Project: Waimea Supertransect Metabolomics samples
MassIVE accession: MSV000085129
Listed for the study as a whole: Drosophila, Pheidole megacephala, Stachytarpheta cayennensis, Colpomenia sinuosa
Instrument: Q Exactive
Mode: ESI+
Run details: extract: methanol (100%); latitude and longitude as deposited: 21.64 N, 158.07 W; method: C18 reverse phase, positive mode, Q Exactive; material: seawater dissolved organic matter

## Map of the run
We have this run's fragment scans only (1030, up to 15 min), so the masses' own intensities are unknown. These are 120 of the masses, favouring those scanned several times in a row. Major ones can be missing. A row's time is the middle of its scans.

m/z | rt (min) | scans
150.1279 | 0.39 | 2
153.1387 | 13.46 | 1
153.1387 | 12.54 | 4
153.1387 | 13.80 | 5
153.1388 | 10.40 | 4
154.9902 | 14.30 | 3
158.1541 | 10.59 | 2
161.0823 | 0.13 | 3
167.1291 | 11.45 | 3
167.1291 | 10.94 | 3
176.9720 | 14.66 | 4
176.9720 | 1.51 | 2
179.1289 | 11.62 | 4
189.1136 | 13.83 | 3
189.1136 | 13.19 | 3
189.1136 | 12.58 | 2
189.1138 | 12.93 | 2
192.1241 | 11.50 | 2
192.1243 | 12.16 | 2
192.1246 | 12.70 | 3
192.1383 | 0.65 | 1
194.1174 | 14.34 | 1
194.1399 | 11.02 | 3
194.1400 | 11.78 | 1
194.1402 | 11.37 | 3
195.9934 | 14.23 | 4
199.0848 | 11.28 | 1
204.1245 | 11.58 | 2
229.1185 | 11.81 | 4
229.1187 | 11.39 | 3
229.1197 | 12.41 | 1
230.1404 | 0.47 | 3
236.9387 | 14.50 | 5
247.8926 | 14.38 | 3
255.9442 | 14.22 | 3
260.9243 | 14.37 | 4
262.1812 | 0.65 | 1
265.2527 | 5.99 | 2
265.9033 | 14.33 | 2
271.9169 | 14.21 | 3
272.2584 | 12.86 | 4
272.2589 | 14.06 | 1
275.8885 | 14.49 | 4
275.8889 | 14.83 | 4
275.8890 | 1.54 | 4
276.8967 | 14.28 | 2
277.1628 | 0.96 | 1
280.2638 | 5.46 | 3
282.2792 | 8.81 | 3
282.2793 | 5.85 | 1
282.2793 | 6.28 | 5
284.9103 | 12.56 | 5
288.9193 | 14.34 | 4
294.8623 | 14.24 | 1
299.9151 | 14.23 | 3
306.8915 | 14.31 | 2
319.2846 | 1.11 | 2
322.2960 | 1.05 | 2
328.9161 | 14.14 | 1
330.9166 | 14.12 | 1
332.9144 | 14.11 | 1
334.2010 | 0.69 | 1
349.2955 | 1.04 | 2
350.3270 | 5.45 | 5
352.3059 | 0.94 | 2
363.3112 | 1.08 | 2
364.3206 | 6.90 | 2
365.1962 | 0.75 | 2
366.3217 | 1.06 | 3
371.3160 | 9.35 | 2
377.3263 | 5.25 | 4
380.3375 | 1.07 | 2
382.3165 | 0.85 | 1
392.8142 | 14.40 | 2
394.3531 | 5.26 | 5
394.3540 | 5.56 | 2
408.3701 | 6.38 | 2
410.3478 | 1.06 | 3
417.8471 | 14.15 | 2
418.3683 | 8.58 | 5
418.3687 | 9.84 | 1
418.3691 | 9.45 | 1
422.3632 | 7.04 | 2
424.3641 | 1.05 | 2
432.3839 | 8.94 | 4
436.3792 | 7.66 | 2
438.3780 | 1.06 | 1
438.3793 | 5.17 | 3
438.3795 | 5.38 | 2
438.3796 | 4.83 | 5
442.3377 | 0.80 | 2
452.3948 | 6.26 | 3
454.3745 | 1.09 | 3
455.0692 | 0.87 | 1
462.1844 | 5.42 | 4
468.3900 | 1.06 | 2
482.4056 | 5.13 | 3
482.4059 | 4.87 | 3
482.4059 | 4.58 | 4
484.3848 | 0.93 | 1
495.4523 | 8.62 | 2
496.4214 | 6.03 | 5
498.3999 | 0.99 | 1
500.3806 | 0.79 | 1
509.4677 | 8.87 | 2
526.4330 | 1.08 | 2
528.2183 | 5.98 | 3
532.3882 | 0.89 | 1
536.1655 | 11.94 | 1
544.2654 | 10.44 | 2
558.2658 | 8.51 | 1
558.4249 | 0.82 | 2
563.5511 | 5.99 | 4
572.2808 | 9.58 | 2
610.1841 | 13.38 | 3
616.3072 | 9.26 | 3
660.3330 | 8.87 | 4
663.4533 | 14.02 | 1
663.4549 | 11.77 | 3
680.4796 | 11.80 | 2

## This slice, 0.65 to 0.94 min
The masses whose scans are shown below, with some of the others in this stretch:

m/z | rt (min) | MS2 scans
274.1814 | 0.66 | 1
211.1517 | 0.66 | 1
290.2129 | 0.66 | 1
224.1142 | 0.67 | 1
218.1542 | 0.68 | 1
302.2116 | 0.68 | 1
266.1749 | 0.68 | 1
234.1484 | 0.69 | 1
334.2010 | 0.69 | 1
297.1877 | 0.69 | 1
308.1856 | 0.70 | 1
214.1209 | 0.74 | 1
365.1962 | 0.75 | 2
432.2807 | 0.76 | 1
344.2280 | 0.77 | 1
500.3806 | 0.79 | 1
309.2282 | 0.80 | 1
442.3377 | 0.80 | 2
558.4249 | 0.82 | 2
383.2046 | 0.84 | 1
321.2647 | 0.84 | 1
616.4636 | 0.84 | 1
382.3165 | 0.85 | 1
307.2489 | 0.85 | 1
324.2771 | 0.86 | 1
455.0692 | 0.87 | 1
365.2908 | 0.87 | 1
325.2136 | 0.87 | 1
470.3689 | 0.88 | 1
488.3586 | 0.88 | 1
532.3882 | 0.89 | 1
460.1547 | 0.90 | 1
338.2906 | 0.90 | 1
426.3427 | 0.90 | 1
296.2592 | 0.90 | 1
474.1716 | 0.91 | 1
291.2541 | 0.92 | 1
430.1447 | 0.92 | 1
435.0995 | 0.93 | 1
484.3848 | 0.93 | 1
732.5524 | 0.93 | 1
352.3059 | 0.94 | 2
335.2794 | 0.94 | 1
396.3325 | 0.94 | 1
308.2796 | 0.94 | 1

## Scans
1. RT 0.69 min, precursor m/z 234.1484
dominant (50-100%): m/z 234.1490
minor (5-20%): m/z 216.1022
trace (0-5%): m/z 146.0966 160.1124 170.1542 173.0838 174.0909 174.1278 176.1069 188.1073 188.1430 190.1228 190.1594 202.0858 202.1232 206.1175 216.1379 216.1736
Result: The ion is C14H20NO2+.

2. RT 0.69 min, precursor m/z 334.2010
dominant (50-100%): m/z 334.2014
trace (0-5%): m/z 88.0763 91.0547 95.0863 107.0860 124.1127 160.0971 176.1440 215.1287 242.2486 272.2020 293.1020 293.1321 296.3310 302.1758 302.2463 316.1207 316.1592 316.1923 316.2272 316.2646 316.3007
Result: The ion is C19H28NO4+.
Ranked candidates for C19H27NO4 [M+H]+:
Drotebanol, COc1ccc2c(c1OC)C13CCN(C)C(C2)C1(O)CCC(O)C3, p=0.07
Methiosetin, CC(O)C1C(=O)C(=C(O)C2C(C)C=CC3CCCCC32)C(=O)N1C, p=0.04
something else, p=0.89
Peak assignments:
88.0763 C4H10NO+
91.0547 C7H7+
95.0863 C7H11+
107.0860 C8H11+
124.1127 C8H14N+
160.0971 C7H14NO3+
176.1440 C12H18N+
215.1287 C11H19O4+
272.2020 C18H26NO+ loss of CH2O3
302.1758 C18H24NO3+ loss of CH4O
316.1923 C19H26NO3+ loss of H2O
334.2014 C19H28NO4+ (precursor)

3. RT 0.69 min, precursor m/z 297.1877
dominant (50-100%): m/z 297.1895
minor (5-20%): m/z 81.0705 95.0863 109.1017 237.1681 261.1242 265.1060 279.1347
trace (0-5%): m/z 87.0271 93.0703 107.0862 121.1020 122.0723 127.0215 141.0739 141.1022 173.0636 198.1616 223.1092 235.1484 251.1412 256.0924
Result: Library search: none. No confident formula. Mass differences fit C2H4O2 to 237.1681. By mass alone: 121.1020 C9H13+, 109.1017 C8H13+, 107.0862 C8H11+, 95.0863 C7H11+, 93.0703 C7H9+, 81.0705 C6H9+.

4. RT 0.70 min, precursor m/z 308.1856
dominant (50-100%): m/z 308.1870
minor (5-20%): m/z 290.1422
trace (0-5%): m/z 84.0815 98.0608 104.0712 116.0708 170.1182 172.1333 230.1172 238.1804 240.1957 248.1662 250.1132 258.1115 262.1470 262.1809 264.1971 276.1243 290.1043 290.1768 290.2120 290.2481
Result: The ion is C17H26NO4+.

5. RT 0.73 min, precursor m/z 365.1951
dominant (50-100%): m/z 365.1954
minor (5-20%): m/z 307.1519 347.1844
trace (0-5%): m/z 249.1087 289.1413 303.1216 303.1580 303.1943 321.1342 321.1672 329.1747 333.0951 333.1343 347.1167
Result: Likely formula C18H30O6 ([M+Na]+, ion C18H30NaO6+).
Ranked candidates for C18H30O6 [M+Na]+:
2,3-Dinor-TXB2 (LMFA03030003), CCCCCC(O)C=CC1OC(O)CC(O)C1CC=CCC(=O)O, p=0.06
2,3-Dinor-6-keto-prostaglandin F1 a, CCCCCC(O)C=CC1C(O)CC(O)C1CC(=O)CCC(=O)O, p=0.05
something else, p=0.89
Peak assignments:
289.1413 C15H22NaO4+ loss of C3H8O2
303.1580 C16H24NaO4+ loss of C2H6O2
303.1943 C17H28NaO3+ loss of CH2O3
307.1519 C15H24NaO5+ loss of C3H6O
347.1844 C18H28NaO5+ loss of H2O
365.1954 C18H30NaO6+ (precursor)

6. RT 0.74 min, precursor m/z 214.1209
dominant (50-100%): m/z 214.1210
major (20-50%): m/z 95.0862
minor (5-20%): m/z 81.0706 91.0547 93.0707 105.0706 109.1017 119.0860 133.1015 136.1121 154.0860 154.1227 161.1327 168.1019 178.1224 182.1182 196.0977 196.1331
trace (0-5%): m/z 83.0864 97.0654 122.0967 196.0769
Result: Tentative composition C12H17NNaO+. Another ion of the same compound would help confirm this.
Peak assignments:
81.0706 C6H9+
83.0864 C6H11+
91.0547 C7H7+
93.0707 C7H9+
95.0862 C7H11+
97.0654 C6H9O+
105.0706 C8H9+
109.1017 C8H13+
119.0860 C9H11+ loss of C3H6NNaO
122.0967 C8H12N+ loss of C4H5NaO
133.1015 C10H13+ loss of C2H4NNaO
136.1121 C9H14N+ loss of C3H3NaO
154.1227 C9H16NO+ loss of C3HNa
161.1327 C12H17+ loss of NNaO
214.1210 C12H17NNaO+ (precursor)

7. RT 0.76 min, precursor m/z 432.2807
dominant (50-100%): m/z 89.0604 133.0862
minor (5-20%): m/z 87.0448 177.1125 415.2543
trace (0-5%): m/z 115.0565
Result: [M+NH4]+ of C18H38O10, probably Nonaethylene glycol, OCCOCCOCCOCCOCCOCCOCCOCCOCCO. Likely class: Organooxygen compounds.
Ranked candidates for C18H38O10 [M+NH4]+:
Nonaethylene glycol, OCCOCCOCCOCCOCCOCCOCCOCCOCCO, p=0.88
something else, p=0.12
Peak assignments:
87.0448 C4H7O2+
89.0604 C4H9O2+ from *CCOCCO
133.0862 C6H13O3+ from *CCOCCOCCO
177.1125 C8H17O4+ from *CCOCCOCCOCCO
415.2543 C18H39O10+ loss of NH3

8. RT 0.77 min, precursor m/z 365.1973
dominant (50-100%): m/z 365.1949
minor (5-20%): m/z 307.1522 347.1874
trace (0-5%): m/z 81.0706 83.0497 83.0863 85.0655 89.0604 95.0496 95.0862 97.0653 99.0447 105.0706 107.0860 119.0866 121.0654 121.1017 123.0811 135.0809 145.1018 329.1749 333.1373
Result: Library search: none. No confident formula. Mass differences fit H2O to 347.1874. By mass alone: 145.1018 C11H13+, 135.0809 C9H11O+, 123.0811 C8H11O+, 121.1017 C9H13+, 121.0654 C8H9O+, 119.0866 C9H11+, 107.0860 C8H11+, 105.0706 C8H9+, 99.0447 C5H7O2+, 97.0653 C6H9O+, 95.0862 C7H11+, 95.0496 C6H7O+, 89.0604 C4H9O2+, 85.0655 C5H9O+, 83.0863 C6H11+, 83.0497 C5H7O+, 81.0706 C6H9+. Possible markers: 89.0604 (polyethylene glycol unit).

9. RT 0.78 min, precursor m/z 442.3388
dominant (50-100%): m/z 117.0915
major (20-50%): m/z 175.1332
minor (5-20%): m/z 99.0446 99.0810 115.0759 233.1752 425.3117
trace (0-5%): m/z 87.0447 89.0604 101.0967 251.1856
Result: [M+NH4]+ of C21H44O8; probably PPG (7), CC(O)COC(C)COC(C)COC(C)COC(C)COC(C)COC(C)CO or a near isomer. Likely class: Organooxygen compounds.
Ranked candidates for C21H44O8 [M+NH4]+:
PPG (7), CC(O)COC(C)COC(C)COC(C)COC(C)COC(C)COC(C)CO, p=0.38
CC(O)COCC(C)OCC(C)OCC(C)OCC(C)OCC(C)OCC(C)O, p=0.04
something else, p=0.58
Peak assignments:
99.0446 C5H7O2+
99.0810 C6H11O+
115.0759 C6H11O2+
117.0915 C6H13O2+
175.1332 C9H19O3+
233.1752 C12H25O4+
425.3117 C21H45O8+ loss of NH3

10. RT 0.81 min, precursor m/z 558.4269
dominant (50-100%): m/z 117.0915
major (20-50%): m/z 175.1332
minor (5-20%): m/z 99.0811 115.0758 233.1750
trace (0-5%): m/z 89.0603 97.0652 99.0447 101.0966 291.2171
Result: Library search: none. Candidate ion formulas, none certain: C33H56N3O4+, score 0.43. By mass alone: 117.0915 C6H13O2+, 115.0758 C6H11O2+, 99.0811 C6H11O+.

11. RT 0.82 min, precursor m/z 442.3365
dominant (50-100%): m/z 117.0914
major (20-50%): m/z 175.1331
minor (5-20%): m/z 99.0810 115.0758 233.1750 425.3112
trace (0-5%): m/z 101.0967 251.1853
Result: [M+NH4]+ of C21H44O8; probably PPG (7), CC(O)COC(C)COC(C)COC(C)COC(C)COC(C)COC(C)CO or a near isomer. Likely class: Organooxygen compounds.
Ranked candidates for C21H44O8 [M+NH4]+:
PPG (7), CC(O)COC(C)COC(C)COC(C)COC(C)COC(C)COC(C)CO, p=0.38
CC(O)COCC(C)OCC(C)OCC(C)OCC(C)OCC(C)OCC(C)O, p=0.04
something else, p=0.58
Peak assignments:
99.0810 C6H11O+
101.0967 C6H13O+
115.0758 C6H11O2+
117.0914 C6H13O2+
175.1331 C9H19O3+
233.1750 C12H25O4+
425.3112 C21H45O8+ loss of NH3

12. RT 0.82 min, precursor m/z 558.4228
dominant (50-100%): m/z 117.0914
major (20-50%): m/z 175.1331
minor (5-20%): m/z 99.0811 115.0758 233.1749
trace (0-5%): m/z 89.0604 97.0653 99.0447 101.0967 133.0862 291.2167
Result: Tentatively PPG (9), CC(O)COC(C)COC(C)COC(C)COC(C)COC(C)COC(C)COC(C)COC(C)CO or a related isomer (C27H56O10, [M+NH4]+). Likely class: Organooxygen compounds.
Ranked candidates for C27H56O10 [M+NH4]+:
PPG (9), CC(O)COC(C)COC(C)COC(C)COC(C)COC(C)COC(C)COC(C)COC(C)CO, p=0.34
something else, p=0.66
Peak assignments:
89.0604 C4H9O2+
99.0811 C6H11O+
101.0967 C6H13O+
115.0758 C6H11O2+
117.0914 C6H13O2+
175.1331 C9H19O3+
233.1749 C12H25O4+

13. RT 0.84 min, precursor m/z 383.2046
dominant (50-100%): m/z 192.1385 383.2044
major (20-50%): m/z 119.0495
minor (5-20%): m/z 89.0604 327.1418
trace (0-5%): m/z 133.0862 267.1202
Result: The ion is C18H32NaO7+. Another ion of the same compound would help confirm this.

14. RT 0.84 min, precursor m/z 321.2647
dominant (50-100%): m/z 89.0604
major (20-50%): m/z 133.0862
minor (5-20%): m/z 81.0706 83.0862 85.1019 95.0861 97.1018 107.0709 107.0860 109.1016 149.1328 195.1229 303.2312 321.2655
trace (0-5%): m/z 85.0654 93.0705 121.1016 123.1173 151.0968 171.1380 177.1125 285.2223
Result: Tentatively 2-[2-[2-(2-nonoxyethoxy)ethoxy]ethoxy]ethanol, CCCCCCCCCOCCOCCOCCOCCO or a related isomer (C17H36O5, [M+H]+). Likely class: Organooxygen compounds.
Ranked candidates for C17H36O5 [M+H]+:
2-[2-[2-(2-nonoxyethoxy)ethoxy]ethoxy]ethanol, CCCCCCCCCOCCOCCOCCOCCO, p=0.10
something else, p=0.90
Peak assignments:
81.0706 C6H9+
83.0862 C6H11+
85.1019 C6H13+
93.0705 C7H9+
95.0861 C7H11+
97.1018 C7H13+
107.0709 C4H11O3+
107.0860 C8H11+
109.1016 C8H13+
123.1173 C9H15+
149.1328 C11H17+
151.0968 C6H15O4+
171.1380 C10H19O2+
195.1229 C8H19O5+
321.2655 C17H37O5+ (precursor)

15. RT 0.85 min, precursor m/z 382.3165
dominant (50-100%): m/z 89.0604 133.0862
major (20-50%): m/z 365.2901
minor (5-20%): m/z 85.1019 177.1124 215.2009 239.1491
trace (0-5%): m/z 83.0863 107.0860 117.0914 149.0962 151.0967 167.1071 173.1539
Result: Likely formula C19H40O6 ([M+NH4]+, ion C19H44NO6+). Likely class: Organooxygen compounds.
Peak assignments:
83.0863 C6H11+
85.1019 C6H13+
89.0604 C4H9O2+
117.0914 C6H13O2+
133.0862 C6H13O3+
173.1539 C10H21O2+
177.1124 C8H17O4+
239.1491 C10H23O6+
365.2901 C19H41O6+ loss of NH3

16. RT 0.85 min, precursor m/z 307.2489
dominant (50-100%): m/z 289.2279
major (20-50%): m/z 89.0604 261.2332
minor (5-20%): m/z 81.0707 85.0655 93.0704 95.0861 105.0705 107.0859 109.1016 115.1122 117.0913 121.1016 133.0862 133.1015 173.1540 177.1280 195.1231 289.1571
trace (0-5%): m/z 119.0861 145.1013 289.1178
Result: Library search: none. No confident formula. By mass alone: 115.1122 C7H15O+, 107.0859 C8H11+, 105.0705 C8H9+, 95.0861 C7H11+, 93.0704 C7H9+, 89.0604 C4H9O2+, 85.0655 C5H9O+, 81.0707 C6H9+. Possible markers: 89.0604 (polyethylene glycol unit).

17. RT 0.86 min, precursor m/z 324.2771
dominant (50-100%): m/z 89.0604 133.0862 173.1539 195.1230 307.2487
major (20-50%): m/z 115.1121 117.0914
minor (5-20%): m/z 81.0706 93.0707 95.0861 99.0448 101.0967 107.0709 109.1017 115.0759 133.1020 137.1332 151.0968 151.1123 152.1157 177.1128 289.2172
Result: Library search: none. No confident formula. By mass alone: 117.0914 C6H13O2+, 115.1121 C7H15O+, 115.0759 C6H11O2+, 109.1017 C8H13+, 107.0709 C4H11O3+, 101.0967 C6H13O+, 99.0448 C5H7O2+, 95.0861 C7H11+, 93.0707 C7H9+, 89.0604 C4H9O2+, 81.0706 C6H9+. Possible markers: 89.0604 (polyethylene glycol unit).

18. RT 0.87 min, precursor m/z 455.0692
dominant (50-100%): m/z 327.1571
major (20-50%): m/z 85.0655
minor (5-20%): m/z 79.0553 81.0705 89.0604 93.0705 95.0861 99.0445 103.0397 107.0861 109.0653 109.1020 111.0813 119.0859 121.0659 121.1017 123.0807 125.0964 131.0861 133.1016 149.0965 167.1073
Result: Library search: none. No confident formula. By mass alone: 133.1016 C10H13+, 131.0861 C10H11+, 121.1017 C9H13+, 121.0659 C8H9O+, 119.0859 C9H11+, 111.0813 C7H11O+, 109.1020 C8H13+, 109.0653 C7H9O+, 107.0861 C8H11+, 103.0397 C4H7O3+, 99.0445 C5H7O2+, 95.0861 C7H11+, 93.0705 C7H9+, 89.0604 C4H9O2+, 85.0655 C5H9O+, 81.0705 C6H9+, 79.0553 C6H7+.

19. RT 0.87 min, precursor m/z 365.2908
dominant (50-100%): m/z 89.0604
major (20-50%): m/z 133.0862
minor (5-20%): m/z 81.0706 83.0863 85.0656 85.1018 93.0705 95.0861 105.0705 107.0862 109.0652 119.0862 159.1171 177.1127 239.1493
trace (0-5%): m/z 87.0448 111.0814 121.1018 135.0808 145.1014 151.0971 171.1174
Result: Appears at about the same time as scan 15, and the two masses fit one molecule, C19H40O6, as [M+NH4]+ there and [M+H]+ here. The ion is then C19H41O6+.
Ranked candidates for C19H40O6 [M+H]+:
3,6,9,12,15-Pentaoxatetracosan-1-ol, CCCCCCCCCOCCOCCOCCOCCOCCO, p=0.25
CCCCCC(C)CCOCCOCCOCCOCCOCCO, p=0.06
CCCCCCC(C)COCCOCCOCCOCCOCCO, p=0.04
CC(C)CCCCCCOCCOCCOCCOCCOCCO, p=0.04
CCC(C)CCCCCOCCOCCOCCOCCOCCO, p=0.03
something else, p=0.58
Peak assignments:
81.0706 C6H9+
83.0863 C6H11+
85.0656 C5H9O+
85.1018 C6H13+
87.0448 C4H7O2+
89.0604 C4H9O2+
93.0705 C7H9+
95.0861 C7H11+
105.0705 C8H9+
107.0862 C8H11+
109.0652 C7H9O+
111.0814 C7H11O+
119.0862 C9H11+
121.1018 C9H13+
133.0862 C6H13O3+
135.0808 C9H11O+
145.1014 C11H13+
151.0971 C6H15O4+
159.1171 C12H15+
171.1174 C13H15+
177.1127 C8H17O4+
239.1493 C10H23O6+

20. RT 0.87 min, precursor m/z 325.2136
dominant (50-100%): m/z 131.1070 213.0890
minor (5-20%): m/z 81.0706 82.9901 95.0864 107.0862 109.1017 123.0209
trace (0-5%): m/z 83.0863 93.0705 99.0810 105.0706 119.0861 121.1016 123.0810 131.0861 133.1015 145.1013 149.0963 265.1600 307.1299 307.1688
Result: Tentative composition C15H34O5P+.
Peak assignments:
81.0706 C6H9+
82.9901 H4O3P+
95.0864 C7H11+
107.0862 C8H11+
109.1017 C8H13+
123.0209 C3H8O3P+
131.1070 C7H15O2+
213.0890 C7H18O5P+

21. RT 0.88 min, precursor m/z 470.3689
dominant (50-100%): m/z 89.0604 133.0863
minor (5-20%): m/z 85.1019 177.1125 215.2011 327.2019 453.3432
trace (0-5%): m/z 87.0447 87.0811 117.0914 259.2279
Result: Tentatively CCCCCCCCCOCCOCCOCCOCCOCCOCCOCCO or a related isomer (C23H48O8, [M+NH4]+). Likely class: Organooxygen compounds.
Ranked candidates for C23H48O8 [M+NH4]+:
CCCCCCCCCOCCOCCOCCOCCOCCOCCOCCO, p=0.37
something else, p=0.63
Peak assignments:
85.1019 C6H13+
89.0604 C4H9O2+
117.0914 C6H13O2+
133.0863 C6H13O3+
177.1125 C8H17O4+
215.2011 C13H27O2+
327.2019 C14H31O8+
453.3432 C23H49O8+ loss of NH3

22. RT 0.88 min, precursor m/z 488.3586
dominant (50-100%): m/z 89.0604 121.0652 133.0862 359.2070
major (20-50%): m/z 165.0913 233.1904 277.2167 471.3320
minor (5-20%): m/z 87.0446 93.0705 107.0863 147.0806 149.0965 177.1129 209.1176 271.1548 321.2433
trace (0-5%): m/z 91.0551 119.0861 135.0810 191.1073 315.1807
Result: [M+NH4]+ of C26H46O7, probably CC(C)(C)CC(C)(C)c1ccc(OCCOCCOCCOCCOCCOCCO)cc1. Likely class: Benzene and substituted derivatives.
Ranked candidates for C26H46O7 [M+NH4]+:
CC(C)(C)CC(C)(C)c1ccc(OCCOCCOCCOCCOCCOCCO)cc1, p=0.77
something else, p=0.23
Peak assignments:
87.0446 C4H7O2+
91.0551 C7H7+
93.0705 C7H9+
107.0863 C8H11+
119.0861 C9H11+
121.0652 C8H9O+
135.0810 C9H11O+
147.0806 C10H11O+
149.0965 C10H13O+
165.0913 C10H13O2+
191.1073 C12H15O2+
209.1176 C12H17O3+
233.1904 C16H25O+ from *CCOc1ccc(C(C)(C)CC(C)(C)C)cc1
271.1548 C14H23O5+
315.1807 C16H27O6+
359.2070 C18H31O7+ from *c1ccc(OCCOCCOCCOCCOCCOCCO)cc1
471.3320 C26H47O7+ loss of NH3

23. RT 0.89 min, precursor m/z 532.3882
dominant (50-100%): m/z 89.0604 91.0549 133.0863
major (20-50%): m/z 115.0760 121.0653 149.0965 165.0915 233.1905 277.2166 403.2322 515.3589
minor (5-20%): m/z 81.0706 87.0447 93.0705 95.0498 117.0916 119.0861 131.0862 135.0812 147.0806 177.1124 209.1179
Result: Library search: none. No confident formula. By mass alone: 135.0812 C9H11O+, 131.0862 C10H11+, 121.0653 C8H9O+, 119.0861 C9H11+, 117.0916 C6H13O2+, 115.0760 C6H11O2+, 95.0498 C6H7O+, 93.0705 C7H9+, 91.0549 C7H7+, 89.0604 C4H9O2+, 87.0447 C4H7O2+, 81.0706 C6H9+. Possible markers: 91.0549 (benzyl or tropylium), 89.0604 (polyethylene glycol unit).

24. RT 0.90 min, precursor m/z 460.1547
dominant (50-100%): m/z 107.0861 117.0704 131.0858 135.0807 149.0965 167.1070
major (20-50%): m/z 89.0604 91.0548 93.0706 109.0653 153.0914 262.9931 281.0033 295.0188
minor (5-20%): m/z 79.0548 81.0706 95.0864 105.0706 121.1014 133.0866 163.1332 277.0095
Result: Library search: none. No confident formula. By mass alone: 163.1332 C8H19O3+, 133.0866 C6H13O3+, 131.0858 C10H11+, 121.1014 C9H13+, 117.0704 C9H9+, 109.0653 C7H9O+, 107.0861 C8H11+, 105.0706 C8H9+, 95.0864 C7H11+, 93.0706 C7H9+, 91.0548 C7H7+, 89.0604 C4H9O2+, 81.0706 C6H9+, 79.0548 C6H7+. Possible markers: 133.0866 (polyethylene glycol unit), 91.0548 (benzyl or tropylium), 89.0604 (polyethylene glycol unit).

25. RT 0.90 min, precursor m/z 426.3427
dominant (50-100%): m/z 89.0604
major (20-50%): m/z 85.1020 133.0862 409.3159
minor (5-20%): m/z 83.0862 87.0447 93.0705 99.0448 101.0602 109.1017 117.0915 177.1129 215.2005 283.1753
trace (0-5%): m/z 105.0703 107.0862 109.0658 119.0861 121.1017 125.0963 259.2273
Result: Likely formula C21H44O7 ([M+NH4]+, ion C21H48NO7+). Likely class: Organooxygen compounds.
Ranked candidates for C21H44O7 [M+NH4]+:
CCCCCCCCCOCCOCCOCCOCCOCCOCCO, p=0.49
something else, p=0.51
Peak assignments:
83.0862 C6H11+
85.1020 C6H13+
87.0447 C4H7O2+
89.0604 C4H9O2+
93.0705 C7H9+
99.0448 C5H7O2+
101.0602 C5H9O2+
107.0862 C8H11+
109.1017 C8H13+
117.0915 C6H13O2+
133.0862 C6H13O3+
177.1129 C8H17O4+
283.1753 C12H27O7+

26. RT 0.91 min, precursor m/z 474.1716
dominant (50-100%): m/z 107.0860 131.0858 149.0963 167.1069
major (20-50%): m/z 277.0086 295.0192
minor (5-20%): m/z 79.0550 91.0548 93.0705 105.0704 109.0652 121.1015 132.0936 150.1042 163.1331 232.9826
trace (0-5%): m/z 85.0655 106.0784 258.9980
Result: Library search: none. Candidate ion formulas, none certain: C19H28N3O11+, score 0.13. By mass alone: 163.1331 C8H19O3+, 131.0858 C10H11+, 121.1015 C9H13+, 109.0652 C7H9O+, 107.0860 C8H11+, 105.0704 C8H9+, 93.0705 C7H9+, 91.0548 C7H7+, 79.0550 C6H7+.

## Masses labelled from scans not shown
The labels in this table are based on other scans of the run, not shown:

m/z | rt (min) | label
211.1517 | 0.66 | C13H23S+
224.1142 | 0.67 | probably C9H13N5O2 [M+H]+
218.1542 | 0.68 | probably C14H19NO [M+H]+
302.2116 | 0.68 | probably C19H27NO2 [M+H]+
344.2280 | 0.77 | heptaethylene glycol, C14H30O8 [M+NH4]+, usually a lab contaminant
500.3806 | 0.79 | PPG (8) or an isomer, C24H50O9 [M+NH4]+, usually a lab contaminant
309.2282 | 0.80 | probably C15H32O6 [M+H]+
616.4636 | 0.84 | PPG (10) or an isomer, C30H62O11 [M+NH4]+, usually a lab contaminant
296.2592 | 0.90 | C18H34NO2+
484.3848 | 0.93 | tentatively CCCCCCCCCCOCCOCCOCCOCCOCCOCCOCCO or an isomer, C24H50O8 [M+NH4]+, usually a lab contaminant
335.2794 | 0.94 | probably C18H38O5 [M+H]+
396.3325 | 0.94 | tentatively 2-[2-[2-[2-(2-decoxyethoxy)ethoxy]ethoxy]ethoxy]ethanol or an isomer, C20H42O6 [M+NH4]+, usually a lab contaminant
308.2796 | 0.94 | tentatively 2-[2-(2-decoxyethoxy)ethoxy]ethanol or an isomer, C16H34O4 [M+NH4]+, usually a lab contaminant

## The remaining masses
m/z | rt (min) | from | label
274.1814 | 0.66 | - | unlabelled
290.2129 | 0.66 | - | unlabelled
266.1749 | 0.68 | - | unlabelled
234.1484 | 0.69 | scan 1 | probably C14H20NO2+
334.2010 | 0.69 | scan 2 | C19H28NO4+
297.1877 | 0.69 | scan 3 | unlabelled
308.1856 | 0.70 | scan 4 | probably C17H26NO4+
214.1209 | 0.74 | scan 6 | tentatively C12H17NNaO+
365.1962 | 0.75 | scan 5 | probably C18H30O6 [M+Na]+
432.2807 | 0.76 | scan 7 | likely Nonaethylene glycol, C18H38O10 [M+NH4]+, usually a lab contaminant
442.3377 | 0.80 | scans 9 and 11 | likely PPG (7) or an isomer, C21H44O8 [M+NH4]+, usually a lab contaminant
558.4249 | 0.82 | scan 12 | tentatively PPG (9) or an isomer, C27H56O10 [M+NH4]+, usually a lab contaminant
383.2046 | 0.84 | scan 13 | probably C18H32NaO7+
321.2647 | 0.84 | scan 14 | tentatively 2-[2-[2-(2-nonoxyethoxy)ethoxy]ethoxy]ethanol or an isomer, C17H36O5 [M+H]+, usually a lab contaminant
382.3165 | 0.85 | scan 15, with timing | probably [M+NH4]+ of the molecule that gives 365.2908 (C19H40O6)
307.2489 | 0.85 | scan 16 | unlabelled
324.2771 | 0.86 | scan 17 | unlabelled
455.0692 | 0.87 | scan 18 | unlabelled
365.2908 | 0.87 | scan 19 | probably C19H40O6 [M+H]+
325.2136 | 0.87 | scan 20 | tentatively C15H34O5P+
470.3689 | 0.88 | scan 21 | tentatively CCCCCCCCCOCCOCCOCCOCCOCCOCCOCCO or an isomer, C23H48O8 [M+NH4]+, usually a lab contaminant
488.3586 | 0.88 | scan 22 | likely CC(C)(C)CC(C)(C)c1ccc(OCCOCCOCCOCCOCCOCCO)cc1, C26H46O7 [M+NH4]+, usually a lab contaminant
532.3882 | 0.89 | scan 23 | unlabelled
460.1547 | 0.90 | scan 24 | unlabelled
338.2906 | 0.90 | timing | probably [M+NH4]+ of the molecule that gives 321.2647 (C17H36O5), usually a lab contaminant
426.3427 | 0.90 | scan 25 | probably C21H44O7 [M+NH4]+
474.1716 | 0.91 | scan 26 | unlabelled
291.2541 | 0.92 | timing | probably [M+H]+ of the molecule that gives 308.2796 (tentatively 2-[2-(2-decoxyethoxy)ethoxy]ethanol or an isomer), usually a lab contaminant
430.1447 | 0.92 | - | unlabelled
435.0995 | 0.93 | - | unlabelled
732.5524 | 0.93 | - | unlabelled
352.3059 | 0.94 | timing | probably [M+NH4]+ of the molecule that gives 335.2794 (C18H38O5)

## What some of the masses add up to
- At 0.84 min, 2 masses probably come from one molecule, tentatively 2-[2-[2-(2-nonoxyethoxy)ethoxy]ethoxy]ethanol or an isomer (C17H36O5), usually a lab contaminant: 321.2647 [M+H]+ and 338.2906 [M+NH4]+.
- At 0.87 min, 2 masses probably come from one molecule, C19H40O6: 365.2908 [M+H]+ and 382.3165 [M+NH4]+.
- At 0.94 min, 2 masses probably come from one molecule, C18H38O5: 335.2794 [M+H]+ and 352.3059 [M+NH4]+.
- At 0.94 min, 2 masses probably come from one molecule, tentatively 2-[2-(2-decoxyethoxy)ethoxy]ethanol or an isomer (C16H34O4), usually a lab contaminant: 308.2796 [M+NH4]+ and 291.2541 [M+H]+.